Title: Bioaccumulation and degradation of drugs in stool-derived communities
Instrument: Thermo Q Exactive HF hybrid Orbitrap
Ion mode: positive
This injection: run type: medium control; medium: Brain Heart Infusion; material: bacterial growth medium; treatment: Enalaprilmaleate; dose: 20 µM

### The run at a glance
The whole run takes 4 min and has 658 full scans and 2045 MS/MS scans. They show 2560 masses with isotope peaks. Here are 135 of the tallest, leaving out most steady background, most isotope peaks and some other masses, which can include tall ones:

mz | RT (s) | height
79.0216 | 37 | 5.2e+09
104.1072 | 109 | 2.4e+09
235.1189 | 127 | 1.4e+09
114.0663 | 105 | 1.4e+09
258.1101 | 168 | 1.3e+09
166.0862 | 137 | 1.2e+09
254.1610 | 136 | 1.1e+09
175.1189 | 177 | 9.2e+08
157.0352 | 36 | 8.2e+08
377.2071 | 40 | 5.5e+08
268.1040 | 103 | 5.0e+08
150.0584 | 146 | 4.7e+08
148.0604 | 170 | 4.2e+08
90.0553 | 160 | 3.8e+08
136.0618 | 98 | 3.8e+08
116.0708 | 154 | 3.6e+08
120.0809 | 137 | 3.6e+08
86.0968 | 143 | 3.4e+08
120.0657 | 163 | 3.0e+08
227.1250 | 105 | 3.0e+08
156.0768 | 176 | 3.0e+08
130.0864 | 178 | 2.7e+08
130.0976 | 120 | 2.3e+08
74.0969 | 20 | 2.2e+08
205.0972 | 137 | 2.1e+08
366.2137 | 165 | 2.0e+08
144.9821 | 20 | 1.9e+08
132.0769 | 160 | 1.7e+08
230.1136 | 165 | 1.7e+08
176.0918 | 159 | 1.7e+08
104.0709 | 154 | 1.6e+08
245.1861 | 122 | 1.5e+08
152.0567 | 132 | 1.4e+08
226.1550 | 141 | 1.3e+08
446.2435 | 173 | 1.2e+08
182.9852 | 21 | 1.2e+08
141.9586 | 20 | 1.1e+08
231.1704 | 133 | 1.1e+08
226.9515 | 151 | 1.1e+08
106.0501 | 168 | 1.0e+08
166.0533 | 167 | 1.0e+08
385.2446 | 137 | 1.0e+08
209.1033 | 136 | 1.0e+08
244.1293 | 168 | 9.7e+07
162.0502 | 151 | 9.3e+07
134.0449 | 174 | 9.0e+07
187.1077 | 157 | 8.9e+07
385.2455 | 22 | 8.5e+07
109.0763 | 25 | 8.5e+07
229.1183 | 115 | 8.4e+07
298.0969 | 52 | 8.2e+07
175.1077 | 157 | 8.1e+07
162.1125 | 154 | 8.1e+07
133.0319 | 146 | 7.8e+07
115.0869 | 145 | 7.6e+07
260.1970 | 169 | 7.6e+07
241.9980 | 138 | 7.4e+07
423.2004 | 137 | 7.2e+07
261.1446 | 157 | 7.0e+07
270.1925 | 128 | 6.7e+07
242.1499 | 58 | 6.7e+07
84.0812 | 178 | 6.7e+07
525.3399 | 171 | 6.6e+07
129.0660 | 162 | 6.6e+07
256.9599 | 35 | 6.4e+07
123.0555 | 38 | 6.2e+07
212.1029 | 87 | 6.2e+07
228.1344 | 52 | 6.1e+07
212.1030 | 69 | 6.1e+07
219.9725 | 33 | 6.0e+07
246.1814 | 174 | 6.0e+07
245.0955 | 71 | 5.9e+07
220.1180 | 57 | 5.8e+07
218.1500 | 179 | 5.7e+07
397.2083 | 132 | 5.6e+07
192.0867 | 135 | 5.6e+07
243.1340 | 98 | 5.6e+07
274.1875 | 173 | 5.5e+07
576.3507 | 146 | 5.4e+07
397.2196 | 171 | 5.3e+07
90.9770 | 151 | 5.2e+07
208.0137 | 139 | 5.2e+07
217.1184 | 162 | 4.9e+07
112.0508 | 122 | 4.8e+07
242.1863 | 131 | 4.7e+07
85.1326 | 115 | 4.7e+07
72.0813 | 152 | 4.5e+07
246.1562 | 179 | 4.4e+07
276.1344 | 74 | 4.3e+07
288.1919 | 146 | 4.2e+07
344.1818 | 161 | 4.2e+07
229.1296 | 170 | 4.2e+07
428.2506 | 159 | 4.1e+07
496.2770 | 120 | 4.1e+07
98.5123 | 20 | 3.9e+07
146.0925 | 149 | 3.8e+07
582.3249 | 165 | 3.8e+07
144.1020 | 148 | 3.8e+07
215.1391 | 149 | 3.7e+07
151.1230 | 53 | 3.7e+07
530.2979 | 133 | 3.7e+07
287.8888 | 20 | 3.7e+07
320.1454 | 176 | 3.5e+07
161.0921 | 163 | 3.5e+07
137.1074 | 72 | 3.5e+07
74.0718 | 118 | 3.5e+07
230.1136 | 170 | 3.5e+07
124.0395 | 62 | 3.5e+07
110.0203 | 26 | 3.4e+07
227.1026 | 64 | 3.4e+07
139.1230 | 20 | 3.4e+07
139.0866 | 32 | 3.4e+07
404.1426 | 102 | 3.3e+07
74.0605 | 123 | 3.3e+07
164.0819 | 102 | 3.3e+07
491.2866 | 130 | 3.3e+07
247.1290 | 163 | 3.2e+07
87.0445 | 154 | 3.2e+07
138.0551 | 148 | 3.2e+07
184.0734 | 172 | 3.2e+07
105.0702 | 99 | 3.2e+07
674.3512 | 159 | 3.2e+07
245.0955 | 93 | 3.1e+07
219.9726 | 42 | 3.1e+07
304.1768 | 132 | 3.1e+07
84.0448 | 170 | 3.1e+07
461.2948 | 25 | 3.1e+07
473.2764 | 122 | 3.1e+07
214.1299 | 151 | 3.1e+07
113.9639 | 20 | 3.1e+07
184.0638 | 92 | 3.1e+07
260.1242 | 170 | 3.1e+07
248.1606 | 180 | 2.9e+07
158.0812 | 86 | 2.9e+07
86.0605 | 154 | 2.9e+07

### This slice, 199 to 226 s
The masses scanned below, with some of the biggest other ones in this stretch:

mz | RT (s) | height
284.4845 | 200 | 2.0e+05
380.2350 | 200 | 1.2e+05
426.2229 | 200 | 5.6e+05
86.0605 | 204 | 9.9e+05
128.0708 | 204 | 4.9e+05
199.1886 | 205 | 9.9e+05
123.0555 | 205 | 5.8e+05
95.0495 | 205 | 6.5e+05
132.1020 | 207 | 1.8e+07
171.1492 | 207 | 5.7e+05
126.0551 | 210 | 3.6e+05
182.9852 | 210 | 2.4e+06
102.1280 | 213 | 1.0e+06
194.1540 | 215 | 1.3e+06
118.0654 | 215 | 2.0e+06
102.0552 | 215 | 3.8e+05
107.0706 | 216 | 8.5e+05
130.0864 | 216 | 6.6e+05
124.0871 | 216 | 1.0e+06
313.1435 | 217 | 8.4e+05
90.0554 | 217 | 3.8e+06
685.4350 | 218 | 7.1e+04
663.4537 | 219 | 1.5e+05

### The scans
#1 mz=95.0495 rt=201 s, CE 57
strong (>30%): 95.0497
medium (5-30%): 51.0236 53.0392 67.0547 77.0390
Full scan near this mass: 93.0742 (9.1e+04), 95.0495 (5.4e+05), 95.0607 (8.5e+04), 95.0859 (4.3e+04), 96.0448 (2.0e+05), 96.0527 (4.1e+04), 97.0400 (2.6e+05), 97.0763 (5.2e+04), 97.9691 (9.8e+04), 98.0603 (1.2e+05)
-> Likely Phenol, Oc1ccccc1 (C6H6O, [M+H]+). (p = 0.73).
Chance of each structure for C6H6O [M+H]+: Phenol, Oc1ccccc1, p=0.73; other, p=0.27
Assigned peaks: 51.0236: C4H3+ (loss of C2H4O); 53.0392: C4H5+ (loss of C2H2O); 67.0547: C5H7+ (loss of CO); 77.0390: C6H5+ phenyl; 95.0497: C6H7O+ precursor

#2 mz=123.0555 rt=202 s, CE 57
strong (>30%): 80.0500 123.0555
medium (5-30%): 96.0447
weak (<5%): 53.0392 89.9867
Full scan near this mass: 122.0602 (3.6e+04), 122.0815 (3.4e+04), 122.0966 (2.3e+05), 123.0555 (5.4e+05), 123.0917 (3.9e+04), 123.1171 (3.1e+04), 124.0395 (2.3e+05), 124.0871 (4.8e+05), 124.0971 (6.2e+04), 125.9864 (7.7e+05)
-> Tentatively Nicotinamide, NC(=O)c1cccnc1 or a related isomer (C6H6N2O, [M+H]+). (p = 0.52).
Chance of each structure for C6H6N2O [M+H]+: Nicotinamide, NC(=O)c1cccnc1, p=0.48; Isonicotinamide, NC(=O)c1ccncc1, p=0.19; other, p=0.33
Assigned peaks: 53.0392: C4H5+ (loss of C2H2N2O); 80.0500: C5H6N+ (loss of HNCO); 96.0447: C5H6NO+ (loss of HCN); 123.0555: C6H7N2O+ precursor

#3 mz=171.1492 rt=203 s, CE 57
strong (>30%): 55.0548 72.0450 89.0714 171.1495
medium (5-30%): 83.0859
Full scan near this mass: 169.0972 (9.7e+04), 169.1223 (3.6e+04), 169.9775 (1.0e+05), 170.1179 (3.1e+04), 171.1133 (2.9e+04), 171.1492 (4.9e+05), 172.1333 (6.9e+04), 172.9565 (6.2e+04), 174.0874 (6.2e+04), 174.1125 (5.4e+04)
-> C9H19N2O+; most likely C9H18N2O as [M+H]+. No structure assigned. (p = 0.90).
Chance of each structure for C9H18N2O [M+H]+: 3-Cyclohexyl-1,1-dimethylurea, CN(C)C(=O)NC1CCCCC1, p=0.28; other, p=0.72
Assigned peaks: 55.0548: C4H7+; 72.0450: C3H6NO+ (loss of C6H13N); 83.0859: C6H11+ (loss of C3H8N2O); 89.0714: C3H9N2O+ (loss of C6H10); 171.1495: C9H19N2O+ precursor

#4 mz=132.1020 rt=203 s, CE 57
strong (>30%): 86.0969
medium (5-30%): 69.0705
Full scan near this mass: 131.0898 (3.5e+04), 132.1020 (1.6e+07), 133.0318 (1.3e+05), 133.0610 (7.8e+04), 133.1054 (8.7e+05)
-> Tentatively Isoleucine, CCC(C)C(N)C(=O)O or a related isomer (C6H13NO2, [M+H]+). (p = 0.53). Class: Carboxylic acids and derivatives.
Assigned peaks: 69.0705: C5H9+ (loss of CH5NO2); 86.0969: C5H12N+ (loss of CH2O2)

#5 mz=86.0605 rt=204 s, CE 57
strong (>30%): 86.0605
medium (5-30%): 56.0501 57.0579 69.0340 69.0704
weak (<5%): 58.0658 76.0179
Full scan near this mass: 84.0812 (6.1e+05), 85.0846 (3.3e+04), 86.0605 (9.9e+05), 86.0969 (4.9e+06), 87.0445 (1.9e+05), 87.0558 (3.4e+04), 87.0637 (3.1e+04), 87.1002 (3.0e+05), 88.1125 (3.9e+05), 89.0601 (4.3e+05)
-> C4H8NO+; most likely C4H7NO as [M+H]+. No structure assigned. (p = 0.94) The spectrum may be mixed.
Chance of each structure: 2-Pyrrolidinone, OC1=NCCC1 as [M+H]+, p=0.12; gamma-Aminobutyric acid, NCCCC(=O)O as [M+H-H2O]+, p=0.04; other, p=0.84
Assigned peaks: 56.0501: C3H6N+ (loss of CH2O); 58.0658: C3H8N+ (loss of CO); 69.0340: C4H5O+ (loss of NH3); 86.0605: C4H8NO+ precursor

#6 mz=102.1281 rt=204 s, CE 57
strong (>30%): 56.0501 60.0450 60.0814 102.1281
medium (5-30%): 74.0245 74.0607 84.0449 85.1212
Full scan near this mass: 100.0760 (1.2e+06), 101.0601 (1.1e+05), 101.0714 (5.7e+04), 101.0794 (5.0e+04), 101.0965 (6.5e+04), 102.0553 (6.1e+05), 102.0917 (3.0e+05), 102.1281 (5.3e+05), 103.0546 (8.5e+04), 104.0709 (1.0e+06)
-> Best ion formula, uncertain: C6H16N+. This scan alone may not settle the call. The spectrum may be mixed.

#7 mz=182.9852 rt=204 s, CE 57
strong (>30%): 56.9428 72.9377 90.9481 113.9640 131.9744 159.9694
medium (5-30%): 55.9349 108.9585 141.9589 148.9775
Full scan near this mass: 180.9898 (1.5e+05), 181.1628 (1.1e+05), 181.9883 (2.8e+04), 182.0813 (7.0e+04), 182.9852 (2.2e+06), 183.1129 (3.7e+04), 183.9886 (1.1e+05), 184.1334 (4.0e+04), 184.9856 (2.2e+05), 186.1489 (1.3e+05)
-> Reads as inorganic or metal-containing ion. (p = 0.80)

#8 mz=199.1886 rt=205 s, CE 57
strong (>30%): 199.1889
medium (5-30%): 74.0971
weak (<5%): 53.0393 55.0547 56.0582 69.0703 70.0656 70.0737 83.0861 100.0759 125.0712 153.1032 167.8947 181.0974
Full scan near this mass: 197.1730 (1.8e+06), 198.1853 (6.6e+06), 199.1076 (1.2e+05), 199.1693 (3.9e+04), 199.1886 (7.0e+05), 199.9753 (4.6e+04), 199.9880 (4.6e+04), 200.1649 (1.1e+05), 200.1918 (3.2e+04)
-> Likely Azacyclotridecan-2-one, O=C1CCCCCCCCCCCN1 (C12H23NO, [M+H]+). What was isolated is the M+1 isotope of that ion. (p = 0.72)

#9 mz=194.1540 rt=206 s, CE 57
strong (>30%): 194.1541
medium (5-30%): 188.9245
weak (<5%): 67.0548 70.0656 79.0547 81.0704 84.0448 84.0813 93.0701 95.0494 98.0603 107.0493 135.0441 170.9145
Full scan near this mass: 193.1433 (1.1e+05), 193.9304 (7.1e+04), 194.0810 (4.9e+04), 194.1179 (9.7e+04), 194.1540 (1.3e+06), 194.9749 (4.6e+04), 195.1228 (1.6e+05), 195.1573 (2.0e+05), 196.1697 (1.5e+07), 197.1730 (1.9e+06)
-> Ion formula C12H20NO+; adduct and structure open. (p = 0.99).
Assigned peaks: 67.0548: C5H7+; 70.0656: C4H8N+; 79.0547: C6H7+; 81.0704: C6H9+; 84.0448: C4H6NO+; 84.0813: C5H10N+; 93.0701: C7H9+; 95.0494: C6H7O+ (loss of C6H13N); 98.0603: C5H8NO+ (loss of C7H12); 107.0493: C7H7O+ (loss of C5H13N); 194.1541: C12H20NO+ precursor

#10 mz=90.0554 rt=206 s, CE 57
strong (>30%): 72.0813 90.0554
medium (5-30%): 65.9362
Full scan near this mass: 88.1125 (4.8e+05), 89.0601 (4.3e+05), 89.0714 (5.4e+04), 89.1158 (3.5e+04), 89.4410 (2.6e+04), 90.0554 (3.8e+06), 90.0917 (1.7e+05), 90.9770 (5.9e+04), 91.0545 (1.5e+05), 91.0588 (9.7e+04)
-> Ion formula C3H8NO2+; adduct and structure open. This scan alone may not settle the call.

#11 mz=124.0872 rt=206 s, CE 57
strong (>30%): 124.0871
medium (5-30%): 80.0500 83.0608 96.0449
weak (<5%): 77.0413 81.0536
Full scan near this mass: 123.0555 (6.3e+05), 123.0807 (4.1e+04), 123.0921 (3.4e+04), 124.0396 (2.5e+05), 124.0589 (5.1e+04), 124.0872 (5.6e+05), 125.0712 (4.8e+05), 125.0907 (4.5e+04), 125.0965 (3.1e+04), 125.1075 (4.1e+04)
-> Ion formula C6H10N3+; adduct and structure open. This scan alone may not settle the call.

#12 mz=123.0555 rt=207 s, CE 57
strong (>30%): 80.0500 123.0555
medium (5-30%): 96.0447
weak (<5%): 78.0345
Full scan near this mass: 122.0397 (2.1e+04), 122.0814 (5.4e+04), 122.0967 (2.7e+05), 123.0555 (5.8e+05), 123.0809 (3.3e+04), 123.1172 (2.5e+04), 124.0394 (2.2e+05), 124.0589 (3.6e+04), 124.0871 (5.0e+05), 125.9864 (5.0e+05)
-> Likely Nicotinamide, NC(=O)c1cccnc1 or a close isomer (C6H6N2O, [M+H]+). (p = 0.73). Class: Pyridines and derivatives.
Chance of each structure for C6H6N2O [M+H]+: Nicotinamide, NC(=O)c1cccnc1, p=0.45; other, p=0.55
Assigned peaks: 78.0345: C5H4N+ (loss of CH3NO); 80.0500: C5H6N+ (loss of HNCO); 96.0447: C5H6NO+ (loss of HCN); 123.0555: C6H7N2O+ precursor

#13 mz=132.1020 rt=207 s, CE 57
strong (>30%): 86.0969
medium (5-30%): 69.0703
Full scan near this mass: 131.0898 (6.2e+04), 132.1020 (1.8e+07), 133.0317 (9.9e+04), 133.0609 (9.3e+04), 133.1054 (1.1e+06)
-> C6H14NO2+; most likely C6H13NO2 as [M+H]+. No structure assigned. (p = 0.77). Class: Carboxylic acids and derivatives.
Chance of each structure for C6H13NO2 [M+H]+: Leucine, CC(C)CC(N)C(=O)O, p=0.34; Isoleucine, CCC(C)C(N)C(=O)O, p=0.08; other, p=0.58
Assigned peaks: 69.0703: C5H9+ (loss of CH5NO2); 86.0969: C5H12N+ (loss of CH2O2)

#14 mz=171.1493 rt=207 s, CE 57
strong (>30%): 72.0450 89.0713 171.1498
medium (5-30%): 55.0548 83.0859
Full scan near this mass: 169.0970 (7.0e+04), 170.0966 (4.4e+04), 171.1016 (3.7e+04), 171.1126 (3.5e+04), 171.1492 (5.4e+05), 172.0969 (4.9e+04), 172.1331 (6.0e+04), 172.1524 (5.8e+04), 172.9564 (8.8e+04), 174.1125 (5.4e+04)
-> C9H19N2O+; most likely C9H18N2O as [M+H]+. No structure assigned. (p = 0.90).
Chance of each structure for C9H18N2O [M+H]+: 3-Cyclohexyl-1,1-dimethylurea, CN(C)C(=O)NC1CCCCC1, p=0.28; other, p=0.72
Assigned peaks: 55.0548: C4H7+; 72.0450: C3H6NO+ (loss of C6H13N); 83.0859: C6H11+ (loss of C3H8N2O); 89.0713: C3H9N2O+ (loss of C6H10); 171.1498: C9H19N2O+ precursor

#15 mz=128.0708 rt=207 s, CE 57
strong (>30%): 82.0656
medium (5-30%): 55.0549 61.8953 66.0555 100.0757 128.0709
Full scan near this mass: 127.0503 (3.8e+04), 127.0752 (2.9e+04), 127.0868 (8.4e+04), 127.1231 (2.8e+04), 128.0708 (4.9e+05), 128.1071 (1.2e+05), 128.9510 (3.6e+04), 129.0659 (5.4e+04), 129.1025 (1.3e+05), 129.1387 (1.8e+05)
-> Best ion formula, uncertain: C6H10NO2+. (p = 0.77).
Assigned peaks: 55.0549: C4H7+ (loss of C2H3NO2); 82.0656: C5H8N+ (loss of CH2O2); 100.0757: C5H10NO+ (loss of CO); 128.0709: C6H10NO2+ precursor

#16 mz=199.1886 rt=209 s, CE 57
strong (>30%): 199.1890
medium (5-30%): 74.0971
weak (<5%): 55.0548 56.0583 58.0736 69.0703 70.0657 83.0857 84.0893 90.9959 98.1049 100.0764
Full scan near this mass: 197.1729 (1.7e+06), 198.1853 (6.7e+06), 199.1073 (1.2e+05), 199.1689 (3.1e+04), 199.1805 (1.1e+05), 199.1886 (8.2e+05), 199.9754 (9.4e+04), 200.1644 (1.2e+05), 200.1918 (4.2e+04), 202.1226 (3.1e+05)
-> Likely Azacyclotridecan-2-one, O=C1CCCCCCCCCCCN1 (C12H23NO, [M+H]+). What was isolated is the M+1 isotope of that ion. (p = 0.72)

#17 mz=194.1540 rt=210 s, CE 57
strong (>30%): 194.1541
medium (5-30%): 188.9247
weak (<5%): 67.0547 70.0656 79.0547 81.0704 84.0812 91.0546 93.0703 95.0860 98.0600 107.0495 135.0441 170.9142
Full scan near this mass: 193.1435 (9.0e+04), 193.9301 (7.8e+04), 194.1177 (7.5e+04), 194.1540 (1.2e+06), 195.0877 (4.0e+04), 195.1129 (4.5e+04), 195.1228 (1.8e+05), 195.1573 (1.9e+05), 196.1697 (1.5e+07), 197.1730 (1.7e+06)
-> Ion formula C12H20NO+; adduct and structure open. (p = 0.99).
Assigned peaks: 67.0547: C5H7+; 70.0656: C4H8N+; 79.0547: C6H7+; 81.0704: C6H9+; 84.0812: C5H10N+; 91.0546: C7H7+; 93.0703: C7H9+; 95.0860: C7H11+ (loss of C5H9NO); 98.0600: C5H8NO+ (loss of C7H12); 107.0495: C7H7O+ (loss of C5H13N); 194.1541: C12H20NO+ precursor

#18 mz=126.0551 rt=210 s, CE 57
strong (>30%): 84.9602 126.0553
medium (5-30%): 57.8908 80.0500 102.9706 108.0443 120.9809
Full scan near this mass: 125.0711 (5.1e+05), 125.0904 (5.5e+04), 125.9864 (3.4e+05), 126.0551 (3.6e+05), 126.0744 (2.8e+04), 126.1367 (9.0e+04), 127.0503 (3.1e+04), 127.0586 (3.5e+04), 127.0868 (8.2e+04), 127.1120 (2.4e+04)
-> Ion formula C6H8NO2+; adduct and structure open. The spectrum may be mixed.

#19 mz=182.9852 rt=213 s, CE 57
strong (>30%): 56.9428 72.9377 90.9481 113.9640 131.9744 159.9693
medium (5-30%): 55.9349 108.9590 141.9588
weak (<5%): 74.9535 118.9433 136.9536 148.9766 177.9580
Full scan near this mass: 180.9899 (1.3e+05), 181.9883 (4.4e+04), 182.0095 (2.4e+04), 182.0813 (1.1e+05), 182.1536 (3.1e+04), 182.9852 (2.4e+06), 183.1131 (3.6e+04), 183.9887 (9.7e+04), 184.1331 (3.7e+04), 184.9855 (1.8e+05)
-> Reads as inorganic or metal-containing ion. (p = 0.80)

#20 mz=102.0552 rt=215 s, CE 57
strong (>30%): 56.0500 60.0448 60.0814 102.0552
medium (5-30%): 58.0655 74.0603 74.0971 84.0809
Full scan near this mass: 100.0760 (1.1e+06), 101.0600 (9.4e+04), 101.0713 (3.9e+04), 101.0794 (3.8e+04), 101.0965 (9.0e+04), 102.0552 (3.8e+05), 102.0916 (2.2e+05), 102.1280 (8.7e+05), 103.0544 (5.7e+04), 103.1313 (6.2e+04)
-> Ion formula C4H8NO2+; adduct and structure open. May be an in-source fragment. (p = 1.00) The spectrum may be mixed.
Assigned peaks: 56.0500: C3H6N+ (loss of CH2O2); 58.0655: C3H8N+ (loss of CO2); 60.0448: C2H6NO+ (loss of C2H2O); 74.0603: C3H8NO+ (loss of CO); 102.0552: C4H8NO2+ precursor

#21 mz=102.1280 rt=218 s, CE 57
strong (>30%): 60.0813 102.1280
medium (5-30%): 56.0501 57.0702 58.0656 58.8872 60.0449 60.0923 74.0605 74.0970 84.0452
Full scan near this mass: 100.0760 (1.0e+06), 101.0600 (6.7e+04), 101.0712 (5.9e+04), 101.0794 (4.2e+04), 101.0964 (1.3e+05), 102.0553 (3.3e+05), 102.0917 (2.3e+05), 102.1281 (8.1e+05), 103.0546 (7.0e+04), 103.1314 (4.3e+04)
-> Ion formula C6H16N+; adduct and structure open.

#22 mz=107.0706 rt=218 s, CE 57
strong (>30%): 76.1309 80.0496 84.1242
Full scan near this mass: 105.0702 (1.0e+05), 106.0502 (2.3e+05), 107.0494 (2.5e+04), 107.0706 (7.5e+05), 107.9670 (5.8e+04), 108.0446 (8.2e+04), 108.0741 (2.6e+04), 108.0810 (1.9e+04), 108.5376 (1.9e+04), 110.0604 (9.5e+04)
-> Ion formula C4H11O3+; adduct and structure open. May be an in-source fragment. Much of the strong signal is not assigned to this ion.

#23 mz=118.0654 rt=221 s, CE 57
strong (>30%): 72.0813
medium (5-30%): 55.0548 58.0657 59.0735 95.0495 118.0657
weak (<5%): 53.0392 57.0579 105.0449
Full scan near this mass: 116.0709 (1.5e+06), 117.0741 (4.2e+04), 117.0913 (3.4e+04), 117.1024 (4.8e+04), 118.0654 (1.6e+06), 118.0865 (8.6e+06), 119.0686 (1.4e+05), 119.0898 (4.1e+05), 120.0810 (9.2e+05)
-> Ion formula C8H8N+; adduct and structure open. Much of the strong signal is not assigned to this ion. The spectrum may be mixed.

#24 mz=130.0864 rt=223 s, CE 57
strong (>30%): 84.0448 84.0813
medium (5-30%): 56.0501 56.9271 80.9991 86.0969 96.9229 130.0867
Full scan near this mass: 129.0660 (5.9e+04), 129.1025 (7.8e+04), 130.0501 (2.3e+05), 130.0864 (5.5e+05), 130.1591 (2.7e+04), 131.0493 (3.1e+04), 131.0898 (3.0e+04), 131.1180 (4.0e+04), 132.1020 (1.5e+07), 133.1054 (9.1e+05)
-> Tentatively Pipecolic acid, O=C(O)C1CCCCN1 (C6H11NO2, [M+H]+). (p = 0.69). Class: Carboxylic acids and derivatives.
Chance of each structure for C6H11NO2 [M+H]+: Pipecolic acid, O=C(O)C1CCCCN1, p=0.69; other, p=0.31
Assigned peaks: 56.0501: C3H6N+ (loss of C3H6O2); 84.0448: C4H6NO+ (loss of C2H6O); 84.0813: C5H10N+ (loss of CH2O2); 86.0969: C5H12N+ (loss of CO2); 130.0867: C6H12NO2+ precursor

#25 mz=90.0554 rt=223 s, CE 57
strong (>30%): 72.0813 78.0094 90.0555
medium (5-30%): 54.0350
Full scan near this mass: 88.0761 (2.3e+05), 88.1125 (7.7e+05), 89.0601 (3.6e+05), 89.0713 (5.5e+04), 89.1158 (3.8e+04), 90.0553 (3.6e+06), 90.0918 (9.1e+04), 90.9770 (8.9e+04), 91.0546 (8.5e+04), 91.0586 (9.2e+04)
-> Ion formula C3H8NO2+; adduct and structure open. This scan alone may not settle the call.

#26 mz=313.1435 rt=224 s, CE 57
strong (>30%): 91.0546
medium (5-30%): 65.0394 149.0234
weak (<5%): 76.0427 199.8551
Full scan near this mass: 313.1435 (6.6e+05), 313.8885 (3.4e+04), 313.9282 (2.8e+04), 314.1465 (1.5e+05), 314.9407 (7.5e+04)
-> Likely Benzyl butyl phthalate, CCCCOC(=O)c1ccccc1C(=O)OCc1ccccc1 or a close isomer (C19H20O4, [M+H]+). (p = 0.85). Class: Benzene and substituted derivatives.
Assigned peaks: 65.0394: C5H5+; 91.0546: C7H7+; 149.0234: C8H5O3+

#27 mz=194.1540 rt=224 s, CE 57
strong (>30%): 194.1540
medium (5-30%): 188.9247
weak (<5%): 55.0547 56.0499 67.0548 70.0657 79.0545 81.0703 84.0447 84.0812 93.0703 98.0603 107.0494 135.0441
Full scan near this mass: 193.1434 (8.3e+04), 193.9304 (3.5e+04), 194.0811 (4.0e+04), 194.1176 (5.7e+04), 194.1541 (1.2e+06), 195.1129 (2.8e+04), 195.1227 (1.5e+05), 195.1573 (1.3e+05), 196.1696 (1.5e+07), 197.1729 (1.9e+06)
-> Ion formula C12H20NO+; adduct and structure open. (p = 0.99).
Assigned peaks: 55.0547: C4H7+; 56.0499: C3H6N+; 67.0548: C5H7+; 70.0657: C4H8N+; 79.0545: C6H7+; 81.0703: C6H9+; 84.0447: C4H6NO+; 84.0812: C5H10N+; 93.0703: C7H9+; 98.0603: C5H8NO+ (loss of C7H12); 107.0494: C7H7O+ (loss of C5H13N); 194.1540: C12H20NO+ precursor

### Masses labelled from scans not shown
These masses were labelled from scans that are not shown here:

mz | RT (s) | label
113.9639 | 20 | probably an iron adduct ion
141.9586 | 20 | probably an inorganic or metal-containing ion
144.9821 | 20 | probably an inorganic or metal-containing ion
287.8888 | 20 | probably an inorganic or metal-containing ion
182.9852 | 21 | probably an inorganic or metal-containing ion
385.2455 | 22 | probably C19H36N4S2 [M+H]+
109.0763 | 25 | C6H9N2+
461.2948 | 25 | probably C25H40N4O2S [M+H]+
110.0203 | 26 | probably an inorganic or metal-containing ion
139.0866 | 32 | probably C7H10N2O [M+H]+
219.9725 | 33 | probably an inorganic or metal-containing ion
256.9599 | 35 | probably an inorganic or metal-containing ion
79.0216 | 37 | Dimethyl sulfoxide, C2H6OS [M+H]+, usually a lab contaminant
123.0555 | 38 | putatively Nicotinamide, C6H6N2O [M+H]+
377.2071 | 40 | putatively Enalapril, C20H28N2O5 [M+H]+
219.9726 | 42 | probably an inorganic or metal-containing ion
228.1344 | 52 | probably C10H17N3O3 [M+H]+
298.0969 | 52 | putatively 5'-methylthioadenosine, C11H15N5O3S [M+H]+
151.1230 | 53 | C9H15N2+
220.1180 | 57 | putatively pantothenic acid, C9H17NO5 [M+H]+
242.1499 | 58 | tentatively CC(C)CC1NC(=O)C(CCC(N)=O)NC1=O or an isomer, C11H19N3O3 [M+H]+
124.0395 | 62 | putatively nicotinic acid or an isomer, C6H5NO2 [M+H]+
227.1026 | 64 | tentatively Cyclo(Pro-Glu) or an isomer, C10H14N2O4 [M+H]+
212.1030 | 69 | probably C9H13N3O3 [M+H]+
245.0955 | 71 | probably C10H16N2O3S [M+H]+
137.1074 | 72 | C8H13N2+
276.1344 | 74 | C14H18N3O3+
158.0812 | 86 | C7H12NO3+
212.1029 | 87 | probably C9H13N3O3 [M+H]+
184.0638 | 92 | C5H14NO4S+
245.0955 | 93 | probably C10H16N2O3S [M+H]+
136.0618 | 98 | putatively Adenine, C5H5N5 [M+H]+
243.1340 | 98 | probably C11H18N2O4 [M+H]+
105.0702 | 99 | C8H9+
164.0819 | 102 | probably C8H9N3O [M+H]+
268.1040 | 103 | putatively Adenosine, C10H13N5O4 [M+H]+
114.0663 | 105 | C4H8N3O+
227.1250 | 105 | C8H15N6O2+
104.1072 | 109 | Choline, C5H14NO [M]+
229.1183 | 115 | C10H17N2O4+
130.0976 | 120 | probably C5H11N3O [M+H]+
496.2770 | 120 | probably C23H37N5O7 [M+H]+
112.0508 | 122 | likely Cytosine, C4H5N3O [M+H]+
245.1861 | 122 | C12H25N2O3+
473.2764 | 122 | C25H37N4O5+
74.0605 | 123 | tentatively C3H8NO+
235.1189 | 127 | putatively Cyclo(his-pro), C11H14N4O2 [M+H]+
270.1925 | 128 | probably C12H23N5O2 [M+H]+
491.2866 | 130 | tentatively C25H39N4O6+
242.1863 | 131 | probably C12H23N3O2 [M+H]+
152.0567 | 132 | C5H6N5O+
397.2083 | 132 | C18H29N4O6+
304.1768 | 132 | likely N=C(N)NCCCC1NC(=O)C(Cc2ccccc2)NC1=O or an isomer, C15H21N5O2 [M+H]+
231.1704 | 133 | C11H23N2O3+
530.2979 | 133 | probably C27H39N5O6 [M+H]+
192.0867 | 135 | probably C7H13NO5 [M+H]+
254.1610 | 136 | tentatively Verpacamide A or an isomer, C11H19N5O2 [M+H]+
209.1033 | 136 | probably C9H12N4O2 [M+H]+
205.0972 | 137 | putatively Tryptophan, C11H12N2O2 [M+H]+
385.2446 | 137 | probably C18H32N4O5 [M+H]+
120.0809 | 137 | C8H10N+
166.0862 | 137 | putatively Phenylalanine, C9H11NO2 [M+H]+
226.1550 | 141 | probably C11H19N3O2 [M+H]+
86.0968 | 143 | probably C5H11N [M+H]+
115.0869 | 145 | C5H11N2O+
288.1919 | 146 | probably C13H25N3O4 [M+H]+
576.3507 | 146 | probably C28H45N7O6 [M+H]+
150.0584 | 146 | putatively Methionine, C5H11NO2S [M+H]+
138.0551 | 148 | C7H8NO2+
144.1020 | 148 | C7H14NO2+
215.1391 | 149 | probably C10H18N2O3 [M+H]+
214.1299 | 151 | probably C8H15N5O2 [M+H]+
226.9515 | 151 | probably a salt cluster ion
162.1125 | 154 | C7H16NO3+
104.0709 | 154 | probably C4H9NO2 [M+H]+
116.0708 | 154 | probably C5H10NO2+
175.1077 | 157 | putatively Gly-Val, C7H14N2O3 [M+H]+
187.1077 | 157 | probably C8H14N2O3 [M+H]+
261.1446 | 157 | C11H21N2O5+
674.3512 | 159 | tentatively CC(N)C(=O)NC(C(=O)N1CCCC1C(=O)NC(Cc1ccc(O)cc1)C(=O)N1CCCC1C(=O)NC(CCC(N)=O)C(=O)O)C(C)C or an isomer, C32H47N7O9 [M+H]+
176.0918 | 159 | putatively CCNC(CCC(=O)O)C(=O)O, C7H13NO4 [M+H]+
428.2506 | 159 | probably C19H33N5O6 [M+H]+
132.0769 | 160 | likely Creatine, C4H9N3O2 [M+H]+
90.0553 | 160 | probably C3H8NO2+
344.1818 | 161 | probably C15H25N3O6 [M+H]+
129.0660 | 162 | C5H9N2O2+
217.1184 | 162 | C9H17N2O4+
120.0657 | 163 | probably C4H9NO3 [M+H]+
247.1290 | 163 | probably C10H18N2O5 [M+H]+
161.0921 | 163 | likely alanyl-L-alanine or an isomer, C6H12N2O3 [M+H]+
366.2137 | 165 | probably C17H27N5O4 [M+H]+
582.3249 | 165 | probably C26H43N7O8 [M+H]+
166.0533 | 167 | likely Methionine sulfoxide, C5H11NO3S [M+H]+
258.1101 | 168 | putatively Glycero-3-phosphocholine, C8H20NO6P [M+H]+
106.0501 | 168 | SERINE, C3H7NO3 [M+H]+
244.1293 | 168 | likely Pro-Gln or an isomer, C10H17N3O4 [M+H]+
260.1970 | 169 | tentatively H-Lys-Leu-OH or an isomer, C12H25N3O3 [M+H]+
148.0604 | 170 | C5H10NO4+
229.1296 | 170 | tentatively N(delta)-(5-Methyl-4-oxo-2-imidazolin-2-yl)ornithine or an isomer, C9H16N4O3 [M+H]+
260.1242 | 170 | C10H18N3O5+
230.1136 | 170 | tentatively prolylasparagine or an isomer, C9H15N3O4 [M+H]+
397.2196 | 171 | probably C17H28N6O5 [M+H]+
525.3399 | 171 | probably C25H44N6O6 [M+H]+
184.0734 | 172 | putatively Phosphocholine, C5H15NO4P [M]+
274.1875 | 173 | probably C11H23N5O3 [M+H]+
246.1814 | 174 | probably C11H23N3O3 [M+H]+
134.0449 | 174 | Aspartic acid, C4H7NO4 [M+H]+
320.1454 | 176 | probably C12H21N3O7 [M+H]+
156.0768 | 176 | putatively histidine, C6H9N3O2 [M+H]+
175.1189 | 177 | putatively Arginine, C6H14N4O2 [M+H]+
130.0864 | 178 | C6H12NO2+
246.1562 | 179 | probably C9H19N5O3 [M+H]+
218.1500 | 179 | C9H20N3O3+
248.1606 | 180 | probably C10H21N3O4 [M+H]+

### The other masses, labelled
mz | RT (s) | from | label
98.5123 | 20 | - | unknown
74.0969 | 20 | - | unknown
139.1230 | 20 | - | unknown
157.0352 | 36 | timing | probably [2M+H]+ of the molecule that gives 79.0216 (Dimethyl sulfoxide), usually a lab contaminant
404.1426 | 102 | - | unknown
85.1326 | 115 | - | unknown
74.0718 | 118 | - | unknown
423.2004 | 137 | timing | probably [M+K]+ of the molecule that gives 385.2446 (C18H32N4O5)
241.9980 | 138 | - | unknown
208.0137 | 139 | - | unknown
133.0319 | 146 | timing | probably [M+H-NH3]+ of the molecule that gives 150.0584 (putatively Methionine)
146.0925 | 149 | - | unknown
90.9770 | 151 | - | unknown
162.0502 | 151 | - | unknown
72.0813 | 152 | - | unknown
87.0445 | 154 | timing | probably [M+H-NH3]+ of the molecule that gives 104.0709 (C4H9NO2)
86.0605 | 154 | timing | probably [M+H-H2O]+ of the molecule that gives 104.0709 (C4H9NO2)
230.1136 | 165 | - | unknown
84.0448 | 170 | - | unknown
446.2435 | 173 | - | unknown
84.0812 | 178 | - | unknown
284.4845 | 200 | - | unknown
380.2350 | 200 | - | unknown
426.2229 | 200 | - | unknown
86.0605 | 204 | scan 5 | probably C4H7NO [M+H]+ (the spectrum may be mixed)
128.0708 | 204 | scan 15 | tentatively C6H10NO2+
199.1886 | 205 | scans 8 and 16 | perhaps an isotope peak of C12H24NO+
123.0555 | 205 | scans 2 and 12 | likely Nicotinamide or an isomer, C6H6N2O [M+H]+
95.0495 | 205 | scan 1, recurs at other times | likely Phenol, C6H6O [M+H]+ (perhaps background, or a peak's tail)
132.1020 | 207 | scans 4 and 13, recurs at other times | tentatively Isoleucine or an isomer, C6H13NO2 [M+H]+ (perhaps background, or a peak's tail)
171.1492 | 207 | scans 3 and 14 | probably C9H18N2O [M+H]+
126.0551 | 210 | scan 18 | probably C6H8NO2+ (the spectrum may be mixed)
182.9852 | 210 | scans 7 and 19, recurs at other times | probably an inorganic or metal-containing ion (perhaps background, or a peak's tail)
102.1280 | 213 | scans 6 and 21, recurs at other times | tentatively C6H16N+ (the spectrum may be mixed) (perhaps background, or a peak's tail)
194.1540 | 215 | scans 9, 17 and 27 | C12H20NO+
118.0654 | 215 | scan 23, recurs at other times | probably C8H8N+ (the spectrum may be mixed) (perhaps background, or a peak's tail)
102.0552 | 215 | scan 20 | C4H8NO2+ (the spectrum may be mixed)
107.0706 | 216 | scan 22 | probably C4H11O3+ (the spectrum may be mixed)
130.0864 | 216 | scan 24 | tentatively Pipecolic acid, C6H11NO2 [M+H]+
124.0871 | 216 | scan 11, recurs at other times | probably C6H10N3+ (perhaps background, or a peak's tail)
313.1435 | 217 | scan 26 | likely Benzyl butyl phthalate or an isomer, C19H20O4 [M+H]+, usually a lab contaminant
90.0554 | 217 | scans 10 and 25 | probably C3H8NO2+
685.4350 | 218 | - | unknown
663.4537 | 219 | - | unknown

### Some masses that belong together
- At 37 s, 2 masses probably come from one molecule, Dimethyl sulfoxide (C2H6OS), usually a lab contaminant: 79.0216 [M+H]+ and 157.0352 [2M+H]+.
- At 137 s, 2 masses probably come from one molecule, C18H32N4O5: 385.2446 [M+H]+ and 423.2004 [M+K]+.
- At 146 s, 2 masses probably come from one molecule, putatively Methionine (C5H11NO2S): 150.0584 [M+H]+ and 133.0319 [M+H-NH3]+.
- At 154 s, 3 masses probably come from one molecule, C4H9NO2: 104.0709 [M+H]+, 86.0605 [M+H-H2O]+ and 87.0445 [M+H-NH3]+.